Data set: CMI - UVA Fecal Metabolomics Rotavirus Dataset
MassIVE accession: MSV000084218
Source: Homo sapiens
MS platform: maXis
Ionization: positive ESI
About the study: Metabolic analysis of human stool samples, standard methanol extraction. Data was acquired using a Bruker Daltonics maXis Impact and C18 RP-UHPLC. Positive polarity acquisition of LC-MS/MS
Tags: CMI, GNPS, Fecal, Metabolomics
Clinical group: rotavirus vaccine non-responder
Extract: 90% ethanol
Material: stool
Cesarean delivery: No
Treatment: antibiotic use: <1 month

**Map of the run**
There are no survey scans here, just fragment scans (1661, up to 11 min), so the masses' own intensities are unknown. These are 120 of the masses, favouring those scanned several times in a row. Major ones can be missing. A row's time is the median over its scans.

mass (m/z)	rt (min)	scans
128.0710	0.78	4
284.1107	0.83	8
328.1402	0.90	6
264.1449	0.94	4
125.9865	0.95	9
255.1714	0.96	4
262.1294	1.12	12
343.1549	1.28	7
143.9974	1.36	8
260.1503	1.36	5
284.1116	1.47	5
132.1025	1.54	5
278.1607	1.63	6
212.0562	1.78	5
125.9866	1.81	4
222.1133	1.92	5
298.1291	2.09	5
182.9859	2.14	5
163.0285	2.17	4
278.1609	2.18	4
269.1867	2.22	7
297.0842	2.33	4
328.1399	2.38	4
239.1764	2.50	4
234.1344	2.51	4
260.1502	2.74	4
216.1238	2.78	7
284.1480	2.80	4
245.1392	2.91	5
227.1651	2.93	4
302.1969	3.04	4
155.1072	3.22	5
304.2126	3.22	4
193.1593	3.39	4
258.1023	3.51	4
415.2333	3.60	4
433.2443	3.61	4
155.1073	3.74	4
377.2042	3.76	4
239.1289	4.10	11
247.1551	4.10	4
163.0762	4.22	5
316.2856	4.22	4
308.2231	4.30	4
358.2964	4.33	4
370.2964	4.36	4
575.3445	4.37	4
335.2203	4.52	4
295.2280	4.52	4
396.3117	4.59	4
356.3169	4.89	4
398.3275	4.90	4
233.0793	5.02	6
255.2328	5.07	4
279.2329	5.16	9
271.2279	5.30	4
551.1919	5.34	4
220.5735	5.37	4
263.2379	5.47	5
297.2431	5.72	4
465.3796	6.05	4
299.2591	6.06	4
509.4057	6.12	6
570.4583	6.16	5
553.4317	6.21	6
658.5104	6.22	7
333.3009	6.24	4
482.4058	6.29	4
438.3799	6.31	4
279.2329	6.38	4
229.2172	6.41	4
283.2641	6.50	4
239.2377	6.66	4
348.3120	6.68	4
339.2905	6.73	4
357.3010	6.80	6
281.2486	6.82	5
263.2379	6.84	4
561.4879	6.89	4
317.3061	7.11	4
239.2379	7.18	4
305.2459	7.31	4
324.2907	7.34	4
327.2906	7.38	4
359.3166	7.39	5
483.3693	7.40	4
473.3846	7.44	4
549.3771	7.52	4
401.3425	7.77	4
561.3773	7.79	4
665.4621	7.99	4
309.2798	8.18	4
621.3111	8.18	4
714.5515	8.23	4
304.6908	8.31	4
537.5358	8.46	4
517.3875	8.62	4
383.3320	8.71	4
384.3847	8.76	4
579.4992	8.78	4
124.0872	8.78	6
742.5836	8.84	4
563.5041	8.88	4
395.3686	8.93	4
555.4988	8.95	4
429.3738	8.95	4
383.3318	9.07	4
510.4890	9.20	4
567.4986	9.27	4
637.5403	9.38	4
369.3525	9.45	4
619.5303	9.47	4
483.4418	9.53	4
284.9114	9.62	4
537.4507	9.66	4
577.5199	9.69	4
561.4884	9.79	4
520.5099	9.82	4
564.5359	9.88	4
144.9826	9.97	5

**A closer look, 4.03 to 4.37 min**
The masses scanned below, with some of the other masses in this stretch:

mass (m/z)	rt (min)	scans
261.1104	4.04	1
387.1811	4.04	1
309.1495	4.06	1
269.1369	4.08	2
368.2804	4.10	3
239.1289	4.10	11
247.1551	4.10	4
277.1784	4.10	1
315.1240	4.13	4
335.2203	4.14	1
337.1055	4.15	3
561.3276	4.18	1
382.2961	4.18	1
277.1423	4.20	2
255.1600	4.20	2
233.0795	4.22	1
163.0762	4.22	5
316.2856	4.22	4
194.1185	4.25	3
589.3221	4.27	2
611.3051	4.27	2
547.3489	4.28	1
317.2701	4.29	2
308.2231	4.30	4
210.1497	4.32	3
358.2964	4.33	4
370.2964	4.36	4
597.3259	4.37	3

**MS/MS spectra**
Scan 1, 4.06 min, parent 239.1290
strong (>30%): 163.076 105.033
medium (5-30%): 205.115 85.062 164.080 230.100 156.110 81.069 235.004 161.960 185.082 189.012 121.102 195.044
Likely formula C13H18O4 ([M+H]+, ion C13H19O4+). This scan alone may not settle the call.
Peak assignments:
  105.033 C7H5O+
  163.076 C10H11O2+ loss of C3H8O2
Possible structures for C13H18O4 [M+H]+ (probability):
  1-(2-hydroxypropoxy)propan-2-yl benzoate, CC(O)COCC(C)OC(=O)c1ccccc1 0.17
  1-(1-hydroxypropan-2-yloxy)propan-2-yl benzoate, CC(CO)OCC(C)OC(=O)c1ccccc1 0.08
  2-(2-hydroxypropoxy)propyl benzoate, CC(O)COC(C)COC(=O)c1ccccc1 0.08
  3-(3-hydroxypropoxy)propyl benzoate, O=C(OCCCOCCCO)c1ccccc1 0.05
  2-(1-hydroxypropan-2-yloxy)propyl benzoate, CC(CO)OC(C)COC(=O)c1ccccc1 0.04
  none of these 0.58

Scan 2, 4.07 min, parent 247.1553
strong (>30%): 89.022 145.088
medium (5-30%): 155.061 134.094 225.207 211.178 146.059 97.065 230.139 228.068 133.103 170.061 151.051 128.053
Likely formula C12H22O5 ([M+H]+, ion C12H23O5+). This scan alone may not settle the call.
Peak assignments:
  89.022 C3H5O3+
  97.065 C6H9O+
Possible structures for C12H22O5 [M+H]+ (probability):
  dibutyl (s)-malate, CCCCOC(=O)CC(O)C(=O)OCCCC 0.15
  butyl 2-(2-butoxy-2-oxoethoxy)acetate, CCCCOC(=O)COCC(=O)OCCCC 0.05
  none of these 0.80

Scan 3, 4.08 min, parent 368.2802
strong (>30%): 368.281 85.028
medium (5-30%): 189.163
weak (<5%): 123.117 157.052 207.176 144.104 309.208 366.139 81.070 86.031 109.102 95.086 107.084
acylcarnitine; CAR 14:2; C21H37NO4; [M+H]+.
Peak assignments:
  85.028 C4H5O2+
  123.117 C9H15+
  189.163 C14H21+
  368.281 C21H38NO4+ precursor

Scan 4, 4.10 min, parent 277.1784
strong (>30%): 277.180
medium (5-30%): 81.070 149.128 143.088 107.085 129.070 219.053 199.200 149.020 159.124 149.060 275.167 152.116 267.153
Small ions: 159.124 C6H15N4O+, 129.070 C10H9+, 81.070 C6H9+.

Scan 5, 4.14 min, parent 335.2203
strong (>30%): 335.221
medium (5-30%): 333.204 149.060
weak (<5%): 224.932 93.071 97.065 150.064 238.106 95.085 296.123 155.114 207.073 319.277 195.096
Ion formula probably C18H32NaO4+.

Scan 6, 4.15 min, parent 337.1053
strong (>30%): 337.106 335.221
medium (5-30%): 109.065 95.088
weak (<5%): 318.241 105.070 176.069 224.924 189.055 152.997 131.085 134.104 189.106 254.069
Ion formula probably C18H18NaO5+. This scan alone may not settle the call.

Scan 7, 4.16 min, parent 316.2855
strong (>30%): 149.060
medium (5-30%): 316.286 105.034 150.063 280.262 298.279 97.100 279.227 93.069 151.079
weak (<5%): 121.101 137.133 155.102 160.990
The ion is C18H38NO3+. This scan alone may not settle the call.

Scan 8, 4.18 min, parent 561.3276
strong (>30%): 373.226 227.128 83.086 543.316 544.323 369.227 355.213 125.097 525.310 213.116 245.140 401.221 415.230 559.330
The ion is C28H49O11+. This scan alone may not settle the call.

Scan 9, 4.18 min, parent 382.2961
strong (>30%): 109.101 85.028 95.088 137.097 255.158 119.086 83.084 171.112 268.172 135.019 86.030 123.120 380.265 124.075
Small ions: 119.086 C9H11+, 109.101 C8H13+.

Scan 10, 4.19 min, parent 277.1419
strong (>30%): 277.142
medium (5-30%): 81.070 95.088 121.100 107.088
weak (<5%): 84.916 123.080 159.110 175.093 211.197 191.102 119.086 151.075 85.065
Ion formula probably C14H22NaO4+.

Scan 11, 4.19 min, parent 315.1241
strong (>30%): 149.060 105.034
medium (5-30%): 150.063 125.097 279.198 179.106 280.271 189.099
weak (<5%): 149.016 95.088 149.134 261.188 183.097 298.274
[M+H]+ of C18H18O5; a weak lead is Diethylene glycol dibenzoate, O=C(OCCOCCOC(=O)c1ccccc1)c1ccccc1 or something close to it.
Peak assignments:
  105.034 C7H5O+
  149.060 C9H9O2+
  179.106 C11H15O2+
Possible structures for C18H18O5 [M+H]+ (probability):
  Diethylene glycol dibenzoate, O=C(OCCOCCOC(=O)c1ccccc1)c1ccccc1 0.43
  none of these 0.57

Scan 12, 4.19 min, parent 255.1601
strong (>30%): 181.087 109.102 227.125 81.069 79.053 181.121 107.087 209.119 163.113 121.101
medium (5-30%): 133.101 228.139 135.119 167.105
Ion formula probably C14H23O4+.

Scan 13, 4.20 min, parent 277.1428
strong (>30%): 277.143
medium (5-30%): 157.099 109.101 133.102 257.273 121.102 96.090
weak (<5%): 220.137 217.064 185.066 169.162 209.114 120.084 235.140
Ion formula probably C14H22NaO4+. Another ion of the same compound would help confirm this.

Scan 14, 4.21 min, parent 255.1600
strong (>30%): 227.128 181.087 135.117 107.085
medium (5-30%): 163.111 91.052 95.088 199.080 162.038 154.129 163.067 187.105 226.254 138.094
Ion formula probably C14H23O4+.

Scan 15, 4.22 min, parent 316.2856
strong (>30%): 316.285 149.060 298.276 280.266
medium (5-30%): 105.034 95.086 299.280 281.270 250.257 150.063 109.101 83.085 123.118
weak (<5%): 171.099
The ion is C18H38NO3+. This scan alone may not settle the call.

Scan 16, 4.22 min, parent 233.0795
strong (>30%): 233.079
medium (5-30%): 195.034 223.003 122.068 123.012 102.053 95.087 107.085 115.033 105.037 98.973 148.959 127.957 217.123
Ion formula probably C11H14NaO4+. This scan alone may not settle the call.

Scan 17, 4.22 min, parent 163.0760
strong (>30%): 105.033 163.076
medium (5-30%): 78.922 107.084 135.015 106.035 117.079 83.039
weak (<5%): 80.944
Likely formula C10H10O2 ([M+H]+, ion C10H11O2+).
Peak assignments:
  105.033 C7H5O+ loss of C3H6O
  163.076 C10H11O2+ precursor
Possible structures for C10H10O2 [M+H]+ (probability):
  1-hexa-1,3,5-triynoxybutan-2-ol, C#CC#CC#COCC(O)CC 0.27
  Allyl benzoate, C=CCOC(=O)c1ccccc1 0.14
  Benzoylacetone, CC(=O)CC(=O)c1ccccc1 0.11
  none of these 0.48

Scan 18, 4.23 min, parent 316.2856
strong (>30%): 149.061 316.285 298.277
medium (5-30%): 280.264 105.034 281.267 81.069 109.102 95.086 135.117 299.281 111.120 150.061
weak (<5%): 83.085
The ion is C18H38NO3+. This scan alone may not settle the call.

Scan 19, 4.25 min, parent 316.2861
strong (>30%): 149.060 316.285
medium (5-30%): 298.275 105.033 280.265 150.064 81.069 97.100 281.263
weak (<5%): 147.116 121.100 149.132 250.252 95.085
The ion is C18H38NO3+. This scan alone may not settle the call.

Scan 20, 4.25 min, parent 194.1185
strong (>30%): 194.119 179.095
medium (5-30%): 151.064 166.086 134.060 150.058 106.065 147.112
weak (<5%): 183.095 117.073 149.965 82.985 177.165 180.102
[M+H]+ of C11H15NO2; a weak lead is Ethyl 4-(dimethylamino)benzoate, CCOC(=O)c1ccc(N(C)C)cc1 or something close to it.
Peak assignments:
  106.065 C7H8N+ loss of C4H8O2
  134.060 C8H8NO+ loss of C3H8O
  151.064 C8H9NO2+•
  166.086 C9H12NO2+ loss of C2H4
  179.095 C10H13NO2+•
  180.102 C10H14NO2+ loss of CH2
  194.119 C11H16NO2+ precursor
Possible structures for C11H15NO2 [M+H]+ (probability):
  Ethyl 4-(dimethylamino)benzoate, CCOC(=O)c1ccc(N(C)C)cc1 0.43
  none of these 0.57

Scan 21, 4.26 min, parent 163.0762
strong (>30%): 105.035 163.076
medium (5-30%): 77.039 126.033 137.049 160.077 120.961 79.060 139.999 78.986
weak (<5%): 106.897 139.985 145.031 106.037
The ion is C10H11O2+. This scan alone may not settle the call.

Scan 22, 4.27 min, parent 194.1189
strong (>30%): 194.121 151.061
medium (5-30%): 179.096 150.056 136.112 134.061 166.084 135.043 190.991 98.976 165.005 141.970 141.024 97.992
Small ions: 136.112 C9H14N+.

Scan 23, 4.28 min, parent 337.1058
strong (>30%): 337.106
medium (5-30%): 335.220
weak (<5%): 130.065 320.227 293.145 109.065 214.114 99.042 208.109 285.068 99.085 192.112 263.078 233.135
Ion formula probably C18H18NaO5+. This scan alone may not settle the call.

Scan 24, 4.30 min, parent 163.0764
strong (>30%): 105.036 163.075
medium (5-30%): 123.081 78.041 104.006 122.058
The ion is C10H11O2+. This scan alone may not settle the call.

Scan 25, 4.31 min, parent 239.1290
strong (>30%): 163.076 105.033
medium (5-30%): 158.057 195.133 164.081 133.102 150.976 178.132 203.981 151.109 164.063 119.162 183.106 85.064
Likely formula C13H18O4 ([M+H]+, ion C13H19O4+). Likely class: Benzene and substituted derivatives. This scan alone may not settle the call.
Peak assignments:
  105.033 C7H5O+
  163.076 C10H11O2+ loss of C3H8O2
Possible structures for C13H18O4 [M+H]+ (probability):
  1-(2-hydroxypropoxy)propan-2-yl benzoate, CC(O)COCC(C)OC(=O)c1ccccc1 0.17
  1-(1-hydroxypropan-2-yloxy)propan-2-yl benzoate, CC(CO)OCC(C)OC(=O)c1ccccc1 0.08
  2-(2-hydroxypropoxy)propyl benzoate, CC(O)COC(C)COC(=O)c1ccccc1 0.08
  3-(3-hydroxypropoxy)propyl benzoate, O=C(OCCCOCCCO)c1ccccc1 0.05
  2-(1-hydroxypropan-2-yloxy)propyl benzoate, CC(CO)OC(C)COC(=O)c1ccccc1 0.04
  none of these 0.58

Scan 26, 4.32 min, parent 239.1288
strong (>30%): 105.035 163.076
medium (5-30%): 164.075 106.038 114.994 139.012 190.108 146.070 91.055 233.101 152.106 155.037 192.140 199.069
Likely formula C13H18O4 ([M+H]+, ion C13H19O4+).

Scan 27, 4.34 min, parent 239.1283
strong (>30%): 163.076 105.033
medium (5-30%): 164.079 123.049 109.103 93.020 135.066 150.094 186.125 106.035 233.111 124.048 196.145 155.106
Likely formula C13H18O4 ([M+H]+, ion C13H19O4+). This scan alone may not settle the call.
Peak assignments:
  105.033 C7H5O+
  135.066 C5H11O4+
  155.106 C9H15O2+ loss of C4H4O2
  163.076 C10H11O2+ loss of C3H8O2

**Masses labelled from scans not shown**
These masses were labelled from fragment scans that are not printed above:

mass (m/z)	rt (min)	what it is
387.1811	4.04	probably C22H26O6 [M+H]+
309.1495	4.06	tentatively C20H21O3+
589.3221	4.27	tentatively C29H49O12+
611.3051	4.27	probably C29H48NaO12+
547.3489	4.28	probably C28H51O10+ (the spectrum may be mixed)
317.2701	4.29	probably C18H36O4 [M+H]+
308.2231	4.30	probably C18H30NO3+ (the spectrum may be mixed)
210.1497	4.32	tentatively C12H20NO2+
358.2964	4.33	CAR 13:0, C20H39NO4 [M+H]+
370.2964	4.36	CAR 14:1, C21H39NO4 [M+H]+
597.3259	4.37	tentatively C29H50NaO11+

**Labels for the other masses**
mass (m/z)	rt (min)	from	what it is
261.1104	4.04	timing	probably [M+Na]+ of the molecule that gives 239.1289 (C13H18O4)
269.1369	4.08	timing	probably [M+Na]+ of the molecule that gives 247.1551 (C12H22O5)
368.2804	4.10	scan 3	CAR 14:2, C21H37NO4 [M+H]+
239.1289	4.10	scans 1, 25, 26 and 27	probably C13H18O4 [M+H]+
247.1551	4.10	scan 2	probably C12H22O5 [M+H]+
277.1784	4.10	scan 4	unlabelled
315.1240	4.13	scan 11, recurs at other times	tentatively Diethylene glycol dibenzoate or an isomer, C18H18O5 [M+H]+, usually a lab contaminant (perhaps background, or a peak's tail)
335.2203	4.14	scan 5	tentatively C18H32NaO4+
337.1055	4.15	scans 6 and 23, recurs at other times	tentatively C18H18NaO5+ (perhaps background, or a peak's tail)
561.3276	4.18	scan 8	probably C28H49O11+
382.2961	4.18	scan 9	unlabelled
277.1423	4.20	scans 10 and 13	tentatively C14H22NaO4+
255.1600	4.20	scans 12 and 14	tentatively C14H23O4+
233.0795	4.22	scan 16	tentatively C11H14NaO4+
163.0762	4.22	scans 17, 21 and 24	probably C10H10O2 [M+H]+
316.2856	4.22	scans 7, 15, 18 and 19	probably C18H38NO3+
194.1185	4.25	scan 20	tentatively Ethyl 4-(dimethylamino)benzoate or an isomer, C11H15NO2 [M+H]+

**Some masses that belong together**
- At 4.10 min, 2 masses probably come from one molecule, C13H18O4: 239.1289 [M+H]+ and 261.1104 [M+Na]+.
- At 4.10 min, 2 masses probably come from one molecule, C12H22O5: 247.1551 [M+H]+ and 269.1369 [M+Na]+.